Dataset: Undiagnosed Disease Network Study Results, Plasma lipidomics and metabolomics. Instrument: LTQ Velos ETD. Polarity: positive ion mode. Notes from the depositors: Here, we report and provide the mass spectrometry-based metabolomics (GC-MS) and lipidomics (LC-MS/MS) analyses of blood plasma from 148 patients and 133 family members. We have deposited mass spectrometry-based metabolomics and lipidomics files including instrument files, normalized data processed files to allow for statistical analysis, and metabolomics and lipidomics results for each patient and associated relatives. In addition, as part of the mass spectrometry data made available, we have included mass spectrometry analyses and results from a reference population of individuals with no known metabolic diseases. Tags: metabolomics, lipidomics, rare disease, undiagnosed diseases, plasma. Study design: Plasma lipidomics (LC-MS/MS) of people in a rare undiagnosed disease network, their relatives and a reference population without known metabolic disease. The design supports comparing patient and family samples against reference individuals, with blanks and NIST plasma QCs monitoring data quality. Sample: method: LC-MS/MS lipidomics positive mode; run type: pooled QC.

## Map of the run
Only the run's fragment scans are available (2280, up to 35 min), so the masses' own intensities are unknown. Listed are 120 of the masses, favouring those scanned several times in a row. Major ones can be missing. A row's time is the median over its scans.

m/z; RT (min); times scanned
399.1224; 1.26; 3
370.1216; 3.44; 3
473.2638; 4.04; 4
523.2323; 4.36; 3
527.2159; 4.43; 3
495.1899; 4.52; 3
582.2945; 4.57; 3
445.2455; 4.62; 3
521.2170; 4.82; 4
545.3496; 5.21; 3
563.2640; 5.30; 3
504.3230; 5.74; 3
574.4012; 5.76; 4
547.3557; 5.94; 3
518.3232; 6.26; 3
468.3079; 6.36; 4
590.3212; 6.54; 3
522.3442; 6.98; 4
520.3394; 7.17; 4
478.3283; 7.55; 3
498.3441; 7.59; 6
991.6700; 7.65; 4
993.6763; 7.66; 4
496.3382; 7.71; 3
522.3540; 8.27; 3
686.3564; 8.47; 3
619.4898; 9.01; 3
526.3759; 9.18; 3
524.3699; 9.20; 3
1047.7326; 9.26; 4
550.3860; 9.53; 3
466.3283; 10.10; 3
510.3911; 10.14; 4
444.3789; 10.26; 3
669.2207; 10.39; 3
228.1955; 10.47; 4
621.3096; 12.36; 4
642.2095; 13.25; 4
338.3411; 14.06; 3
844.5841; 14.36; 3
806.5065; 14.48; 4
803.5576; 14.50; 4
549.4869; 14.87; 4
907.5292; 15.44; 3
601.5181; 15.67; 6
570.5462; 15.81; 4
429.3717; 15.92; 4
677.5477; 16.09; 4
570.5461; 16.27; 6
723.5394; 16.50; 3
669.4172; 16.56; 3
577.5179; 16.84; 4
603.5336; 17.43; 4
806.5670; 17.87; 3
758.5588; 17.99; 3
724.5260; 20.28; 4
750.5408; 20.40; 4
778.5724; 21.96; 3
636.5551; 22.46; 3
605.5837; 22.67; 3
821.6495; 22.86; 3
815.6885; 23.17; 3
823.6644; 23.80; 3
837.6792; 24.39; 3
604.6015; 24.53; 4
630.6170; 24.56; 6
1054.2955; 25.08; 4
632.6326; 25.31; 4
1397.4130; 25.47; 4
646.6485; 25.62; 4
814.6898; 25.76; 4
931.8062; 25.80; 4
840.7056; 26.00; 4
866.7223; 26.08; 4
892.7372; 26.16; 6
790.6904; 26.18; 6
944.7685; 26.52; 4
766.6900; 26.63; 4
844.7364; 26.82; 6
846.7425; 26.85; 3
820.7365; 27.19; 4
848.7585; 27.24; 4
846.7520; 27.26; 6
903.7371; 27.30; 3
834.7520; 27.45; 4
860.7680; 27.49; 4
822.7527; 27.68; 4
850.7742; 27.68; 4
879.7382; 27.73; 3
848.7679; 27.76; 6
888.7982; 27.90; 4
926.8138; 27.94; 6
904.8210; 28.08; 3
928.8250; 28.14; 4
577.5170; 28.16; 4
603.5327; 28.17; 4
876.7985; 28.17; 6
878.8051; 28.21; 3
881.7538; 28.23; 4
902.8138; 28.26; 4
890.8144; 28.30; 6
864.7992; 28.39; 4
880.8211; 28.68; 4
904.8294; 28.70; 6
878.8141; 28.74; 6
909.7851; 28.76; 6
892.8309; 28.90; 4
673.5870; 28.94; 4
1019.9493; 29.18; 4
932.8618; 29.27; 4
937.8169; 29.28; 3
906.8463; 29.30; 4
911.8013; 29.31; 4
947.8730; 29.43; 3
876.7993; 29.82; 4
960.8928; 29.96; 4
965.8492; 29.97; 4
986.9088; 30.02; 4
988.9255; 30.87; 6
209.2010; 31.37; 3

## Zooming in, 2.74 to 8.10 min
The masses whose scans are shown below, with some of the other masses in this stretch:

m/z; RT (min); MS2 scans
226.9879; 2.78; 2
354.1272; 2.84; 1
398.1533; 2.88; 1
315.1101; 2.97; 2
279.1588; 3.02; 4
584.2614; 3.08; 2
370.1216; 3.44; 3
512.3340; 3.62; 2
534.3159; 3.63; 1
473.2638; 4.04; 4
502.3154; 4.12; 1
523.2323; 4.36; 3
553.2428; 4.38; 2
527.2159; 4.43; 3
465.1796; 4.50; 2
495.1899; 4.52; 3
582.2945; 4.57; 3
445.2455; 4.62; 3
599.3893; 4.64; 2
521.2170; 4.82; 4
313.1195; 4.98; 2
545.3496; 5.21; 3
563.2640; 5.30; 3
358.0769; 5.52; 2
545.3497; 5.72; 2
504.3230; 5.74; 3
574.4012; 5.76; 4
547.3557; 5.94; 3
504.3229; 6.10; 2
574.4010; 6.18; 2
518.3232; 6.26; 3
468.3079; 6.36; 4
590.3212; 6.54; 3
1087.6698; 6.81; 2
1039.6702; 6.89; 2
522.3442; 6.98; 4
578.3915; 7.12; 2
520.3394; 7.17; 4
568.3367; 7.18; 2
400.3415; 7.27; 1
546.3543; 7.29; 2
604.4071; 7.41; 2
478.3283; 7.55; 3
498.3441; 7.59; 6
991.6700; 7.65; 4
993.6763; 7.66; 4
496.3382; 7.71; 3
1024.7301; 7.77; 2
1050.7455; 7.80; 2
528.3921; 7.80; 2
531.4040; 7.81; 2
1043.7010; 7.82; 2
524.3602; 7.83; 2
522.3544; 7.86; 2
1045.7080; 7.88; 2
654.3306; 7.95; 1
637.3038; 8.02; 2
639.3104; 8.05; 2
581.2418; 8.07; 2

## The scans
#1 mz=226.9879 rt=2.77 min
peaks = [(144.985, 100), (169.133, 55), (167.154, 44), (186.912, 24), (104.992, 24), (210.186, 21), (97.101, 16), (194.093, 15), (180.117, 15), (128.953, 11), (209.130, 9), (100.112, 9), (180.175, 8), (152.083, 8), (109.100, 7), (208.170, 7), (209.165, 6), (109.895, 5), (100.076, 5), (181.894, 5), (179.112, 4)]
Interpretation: Likely inorganic or metal-containing ion. This scan alone may not settle the call.

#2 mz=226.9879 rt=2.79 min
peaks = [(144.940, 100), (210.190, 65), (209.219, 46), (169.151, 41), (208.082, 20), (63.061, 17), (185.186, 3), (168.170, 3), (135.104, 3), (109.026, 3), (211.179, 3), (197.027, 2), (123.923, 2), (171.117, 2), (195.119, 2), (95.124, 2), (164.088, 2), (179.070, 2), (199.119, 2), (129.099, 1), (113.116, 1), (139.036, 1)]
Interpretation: Likely inorganic or metal-containing ion. This scan alone may not settle the call.

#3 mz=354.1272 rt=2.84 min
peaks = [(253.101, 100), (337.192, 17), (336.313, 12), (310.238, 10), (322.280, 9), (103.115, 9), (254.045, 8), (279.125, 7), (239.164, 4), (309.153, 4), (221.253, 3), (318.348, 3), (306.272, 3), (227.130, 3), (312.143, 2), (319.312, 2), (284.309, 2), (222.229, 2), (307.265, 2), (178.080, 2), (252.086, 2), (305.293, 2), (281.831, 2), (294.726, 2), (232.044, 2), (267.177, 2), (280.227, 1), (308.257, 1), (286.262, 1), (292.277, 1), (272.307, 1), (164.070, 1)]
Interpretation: Best ion formula, uncertain: C16H21FN3O3S+. This scan alone may not settle the call.

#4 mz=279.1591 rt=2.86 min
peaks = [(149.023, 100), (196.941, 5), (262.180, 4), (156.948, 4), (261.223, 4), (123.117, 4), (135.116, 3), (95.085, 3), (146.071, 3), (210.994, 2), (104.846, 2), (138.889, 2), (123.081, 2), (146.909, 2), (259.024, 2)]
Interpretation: Likely formula C16H22O4 ([M+H]+, ion C16H23O4+).
Peak formulas, by exact mass:
  m/z 149.023 C8H5O3+

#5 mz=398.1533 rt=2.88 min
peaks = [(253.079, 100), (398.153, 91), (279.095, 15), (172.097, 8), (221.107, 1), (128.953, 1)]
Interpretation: Likely O=C(O)COCCN1CCN(C2=Nc3ccccc3Sc3ccccc32)CC1 (C21H23N3O3S, [M+H]+).
Candidates for C21H23N3O3S [M+H]+, with the chance of each:
  O=C(O)COCCN1CCN(C2=Nc3ccccc3Sc3ccccc32)CC1, p=74%
  not listed, p=26%
Peak formulas, by exact mass:
  m/z 172.097 C8H14NO3+
  m/z 253.079 C15H13N2S+
  m/z 279.095 C17H15N2S+
  m/z 398.153 C21H24N3O3S+ (precursor)

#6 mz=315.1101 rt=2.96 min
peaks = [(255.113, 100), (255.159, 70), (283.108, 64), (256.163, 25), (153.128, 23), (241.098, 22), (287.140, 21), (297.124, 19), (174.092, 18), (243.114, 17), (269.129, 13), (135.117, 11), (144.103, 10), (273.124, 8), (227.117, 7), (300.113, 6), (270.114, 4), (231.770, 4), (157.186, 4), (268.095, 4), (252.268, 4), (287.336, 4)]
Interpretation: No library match. No confident formula. Losses from the precursor: C2H8NO4P to 174.092. Fragments with one fitting formula: 153.128 C10H17O+, 135.117 C10H15+.

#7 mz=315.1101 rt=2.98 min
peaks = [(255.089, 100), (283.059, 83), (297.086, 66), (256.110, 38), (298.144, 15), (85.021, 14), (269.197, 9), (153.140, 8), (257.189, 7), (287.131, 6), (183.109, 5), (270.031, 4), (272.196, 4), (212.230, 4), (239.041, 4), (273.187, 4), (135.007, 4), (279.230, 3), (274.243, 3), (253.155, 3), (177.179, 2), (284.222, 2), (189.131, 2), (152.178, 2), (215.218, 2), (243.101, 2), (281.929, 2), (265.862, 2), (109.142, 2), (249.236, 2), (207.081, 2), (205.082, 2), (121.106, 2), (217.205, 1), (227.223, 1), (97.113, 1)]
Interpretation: Best ion formula, uncertain: C14H20ClN2O4+.

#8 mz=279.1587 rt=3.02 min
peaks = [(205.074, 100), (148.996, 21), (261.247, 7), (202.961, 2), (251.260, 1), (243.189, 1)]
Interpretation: Best ion formula, uncertain: C16H23O4+. This scan alone may not settle the call. Some main peaks are unassigned, so the spectrum may be mixed.

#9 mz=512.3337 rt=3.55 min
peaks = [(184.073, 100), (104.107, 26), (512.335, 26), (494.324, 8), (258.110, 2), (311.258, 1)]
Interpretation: A weak lead: LPC 16:0;O, C24H50NO8P, [M+H]+.
Peak formulas, by exact mass:
  m/z 104.107 C5H14NO+
  m/z 184.073 C5H15NO4P+
  m/z 494.324 C24H49NO7P+
  m/z 512.335 C24H51NO8P+ (precursor)

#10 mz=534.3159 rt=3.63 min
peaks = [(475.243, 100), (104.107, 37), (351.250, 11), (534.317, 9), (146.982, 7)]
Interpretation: Elutes with scan 9, and together they fit one molecule, C24H50NO8P, as [M+H]+ there and [M+Na]+ here. A weak lead: LPC 16:0;O, C24H50NO8P, [M+Na]+. This scan alone may not settle the call.
Peak formulas, by exact mass:
  m/z 104.107 C5H14NO+
  m/z 146.982 C2H5NaO4P+
  m/z 351.250 C19H36NaO4+
  m/z 475.243 C21H41NaO8P+
  m/z 534.317 C24H50NNaO8P+ (precursor)

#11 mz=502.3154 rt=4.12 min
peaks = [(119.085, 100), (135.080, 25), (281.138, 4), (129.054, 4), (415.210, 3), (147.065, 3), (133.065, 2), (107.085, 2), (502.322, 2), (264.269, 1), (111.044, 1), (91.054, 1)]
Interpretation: The ion is best explained as C29H44NO6+.
Peak formulas, by exact mass:
  m/z 119.085 C9H11+
  m/z 135.080 C9H11O+
  m/z 502.322 C29H44NO6+ (precursor)

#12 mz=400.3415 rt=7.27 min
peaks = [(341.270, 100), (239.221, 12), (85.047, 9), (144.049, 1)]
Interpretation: Ion formula C23H46NO4+; adduct and structure open.
Peak formulas, by exact mass:
  m/z 341.270 C20H37O4+

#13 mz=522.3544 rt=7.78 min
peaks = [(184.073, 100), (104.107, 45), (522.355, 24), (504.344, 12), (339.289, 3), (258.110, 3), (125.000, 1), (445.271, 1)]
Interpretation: Fragments are those of a lysophosphatidylcholine. Mass fits LPC 18:1, C26H52NO7P, as [M+H]+.
Peak formulas, by exact mass:
  m/z 104.107 C5H14NO+
  m/z 184.073 C5H15NO4P+
  m/z 504.344 C26H51NO6P+
  m/z 522.355 C26H53NO7P+ (precursor)

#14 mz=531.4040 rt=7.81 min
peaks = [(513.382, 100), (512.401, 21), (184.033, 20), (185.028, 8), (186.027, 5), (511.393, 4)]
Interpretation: Best ion formula, uncertain: C33H55O5+. This scan alone may not settle the call. Some main peaks are unassigned, so the spectrum may be mixed.

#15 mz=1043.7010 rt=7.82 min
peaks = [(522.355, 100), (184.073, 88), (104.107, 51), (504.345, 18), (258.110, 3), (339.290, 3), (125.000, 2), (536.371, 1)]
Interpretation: Elutes with scan 13, and together they fit one molecule, C26H52NO7P, as [M+H]+ there and [2M+H]+ here. So this ion is probably C52H105N2O14P2+.
Peak formulas, by exact mass:
  m/z 104.107 C5H14NO+
  m/z 184.073 C5H15NO4P+

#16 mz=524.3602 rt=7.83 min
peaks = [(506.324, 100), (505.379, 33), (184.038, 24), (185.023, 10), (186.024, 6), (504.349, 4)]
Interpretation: Best ion formula, uncertain: C26H53NO7P+. The selected precursor is its M+2 isotope peak.

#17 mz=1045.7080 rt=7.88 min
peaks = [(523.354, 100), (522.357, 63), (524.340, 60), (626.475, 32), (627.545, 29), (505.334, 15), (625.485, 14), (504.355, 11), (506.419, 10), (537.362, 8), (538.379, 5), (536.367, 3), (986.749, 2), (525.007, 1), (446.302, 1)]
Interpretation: Best ion formula, uncertain: C52H105N2O14P2+. The selected precursor is its M+2 isotope peak.

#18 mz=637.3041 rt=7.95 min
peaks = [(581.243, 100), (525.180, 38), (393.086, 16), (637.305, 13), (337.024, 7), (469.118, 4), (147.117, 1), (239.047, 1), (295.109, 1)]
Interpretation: Best ion formula, uncertain: C33H51O8P2+. Another ion of the same compound would help confirm this.
Peak formulas, by exact mass:
  m/z 337.024 C11H15O8P2+
  m/z 393.086 C15H23O8P2+
  m/z 469.118 C21H27O8P2+
  m/z 525.180 C25H35O8P2+
  m/z 581.243 C29H43O8P2+
  m/z 637.305 C33H51O8P2+ (precursor)

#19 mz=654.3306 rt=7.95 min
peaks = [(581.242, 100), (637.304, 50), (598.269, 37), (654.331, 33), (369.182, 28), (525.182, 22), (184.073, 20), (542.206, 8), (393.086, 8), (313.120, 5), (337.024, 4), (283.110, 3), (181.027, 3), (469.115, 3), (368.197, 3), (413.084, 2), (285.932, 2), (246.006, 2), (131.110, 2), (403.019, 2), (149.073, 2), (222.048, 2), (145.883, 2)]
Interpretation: Best ion formula, uncertain: C33H54NO8P2+. This scan alone may not settle the call.
Peak formulas, by exact mass:
  m/z 184.073 C5H15NO4P+
  m/z 313.120 C15H22O5P+
  m/z 337.024 C11H15O8P2+
  m/z 369.182 C19H30O5P+
  m/z 393.086 C15H23O8P2+
  m/z 542.206 C25H38NO8P2+
  m/z 581.242 C29H43O8P2+
  m/z 598.269 C29H46NO8P2+
  m/z 637.304 C33H51O8P2+
  m/z 654.331 C33H54NO8P2+ (precursor)

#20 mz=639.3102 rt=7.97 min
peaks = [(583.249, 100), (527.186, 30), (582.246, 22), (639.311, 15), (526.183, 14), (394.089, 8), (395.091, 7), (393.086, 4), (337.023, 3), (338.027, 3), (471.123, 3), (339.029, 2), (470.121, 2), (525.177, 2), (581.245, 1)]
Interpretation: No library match. Ranked ion formulas (unconfirmed): C31H47N2O12+ 0.15. Losses from the precursor: C4H8 to 583.249.

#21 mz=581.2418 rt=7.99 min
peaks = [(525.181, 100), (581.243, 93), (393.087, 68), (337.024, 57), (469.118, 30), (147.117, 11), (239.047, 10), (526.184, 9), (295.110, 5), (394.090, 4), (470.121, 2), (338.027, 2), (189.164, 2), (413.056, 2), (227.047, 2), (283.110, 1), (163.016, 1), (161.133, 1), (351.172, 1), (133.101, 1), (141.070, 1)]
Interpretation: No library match. No confident formula. Losses from the precursor: C4H8 to 525.181. Fragments with one fitting formula: 147.117 C11H15+.

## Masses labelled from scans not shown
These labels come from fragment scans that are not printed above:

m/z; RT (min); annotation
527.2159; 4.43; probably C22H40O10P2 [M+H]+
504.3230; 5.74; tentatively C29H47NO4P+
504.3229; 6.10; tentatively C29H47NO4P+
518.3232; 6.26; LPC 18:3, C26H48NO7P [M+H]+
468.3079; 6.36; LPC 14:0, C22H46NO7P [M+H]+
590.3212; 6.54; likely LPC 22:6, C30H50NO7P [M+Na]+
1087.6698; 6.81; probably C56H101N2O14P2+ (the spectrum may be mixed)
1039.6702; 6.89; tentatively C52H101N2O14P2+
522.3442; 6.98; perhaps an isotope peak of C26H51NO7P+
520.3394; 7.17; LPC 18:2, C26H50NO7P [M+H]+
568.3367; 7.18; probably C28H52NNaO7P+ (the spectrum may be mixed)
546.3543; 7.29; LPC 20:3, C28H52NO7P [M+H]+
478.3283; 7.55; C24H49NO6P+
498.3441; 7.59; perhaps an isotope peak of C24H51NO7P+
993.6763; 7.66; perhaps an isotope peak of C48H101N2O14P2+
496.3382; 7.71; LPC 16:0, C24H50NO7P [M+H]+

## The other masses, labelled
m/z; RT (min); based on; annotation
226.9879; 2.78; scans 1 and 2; probably an inorganic or metal-containing ion
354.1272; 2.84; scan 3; tentatively C16H21FN3O3S+
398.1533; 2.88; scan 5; likely O=C(O)COCCN1CCN(C2=Nc3ccccc3Sc3ccccc32)CC1, C21H23N3O3S [M+H]+
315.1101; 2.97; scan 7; tentatively C14H20ClN2O4+
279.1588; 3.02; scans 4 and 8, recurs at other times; probably C16H22O4 [M+H]+ (perhaps background, or a peak's tail)
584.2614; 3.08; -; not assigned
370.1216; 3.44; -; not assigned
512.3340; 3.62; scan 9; tentatively LPC 16:0;O, C24H50NO8P [M+H]+
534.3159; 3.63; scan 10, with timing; probably [M+Na]+ of the molecule that gives 512.3340 (tentatively LPC 16:0;O)
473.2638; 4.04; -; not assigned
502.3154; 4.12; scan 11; C29H44NO6+
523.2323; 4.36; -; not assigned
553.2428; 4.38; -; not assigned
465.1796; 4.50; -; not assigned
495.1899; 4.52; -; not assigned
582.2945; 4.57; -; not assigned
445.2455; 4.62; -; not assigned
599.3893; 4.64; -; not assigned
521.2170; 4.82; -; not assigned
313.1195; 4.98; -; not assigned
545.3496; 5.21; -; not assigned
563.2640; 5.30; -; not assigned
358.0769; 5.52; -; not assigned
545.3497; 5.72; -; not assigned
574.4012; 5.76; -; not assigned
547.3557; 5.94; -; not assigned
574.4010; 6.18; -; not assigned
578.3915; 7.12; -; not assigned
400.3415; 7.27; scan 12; C23H46NO4+
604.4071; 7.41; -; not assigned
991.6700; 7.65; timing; probably [2M+H]+ of the molecule that gives 496.3382 (LPC 16:0)
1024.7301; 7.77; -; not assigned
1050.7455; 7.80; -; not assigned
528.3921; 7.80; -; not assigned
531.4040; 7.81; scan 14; tentatively C33H55O5+ (the spectrum may be mixed)
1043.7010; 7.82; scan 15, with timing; probably [2M+H]+ of the molecule that gives 522.3544 (LPC 18:1)
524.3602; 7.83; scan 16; perhaps an isotope peak of C26H53NO7P+
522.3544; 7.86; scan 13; LPC 18:1, C26H52NO7P [M+H]+
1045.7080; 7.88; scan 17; perhaps an isotope peak of C52H105N2O14P2+
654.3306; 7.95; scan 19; tentatively C33H54NO8P2+
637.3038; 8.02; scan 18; tentatively C33H51O8P2+
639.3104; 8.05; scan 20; not assigned
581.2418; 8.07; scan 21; not assigned

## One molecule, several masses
- At 3.62 min, 2 masses probably come from one molecule, tentatively LPC 16:0;O (C24H50NO8P): 512.3340 [M+H]+ and 534.3159 [M+Na]+.
- At 7.71 min, 2 masses probably come from one molecule, LPC 16:0 (C24H50NO7P): 496.3382 [M+H]+ and 991.6700 [2M+H]+.
- At 7.86 min, 2 masses probably come from one molecule, LPC 18:1 (C26H52NO7P): 522.3544 [M+H]+ and 1043.7010 [2M+H]+.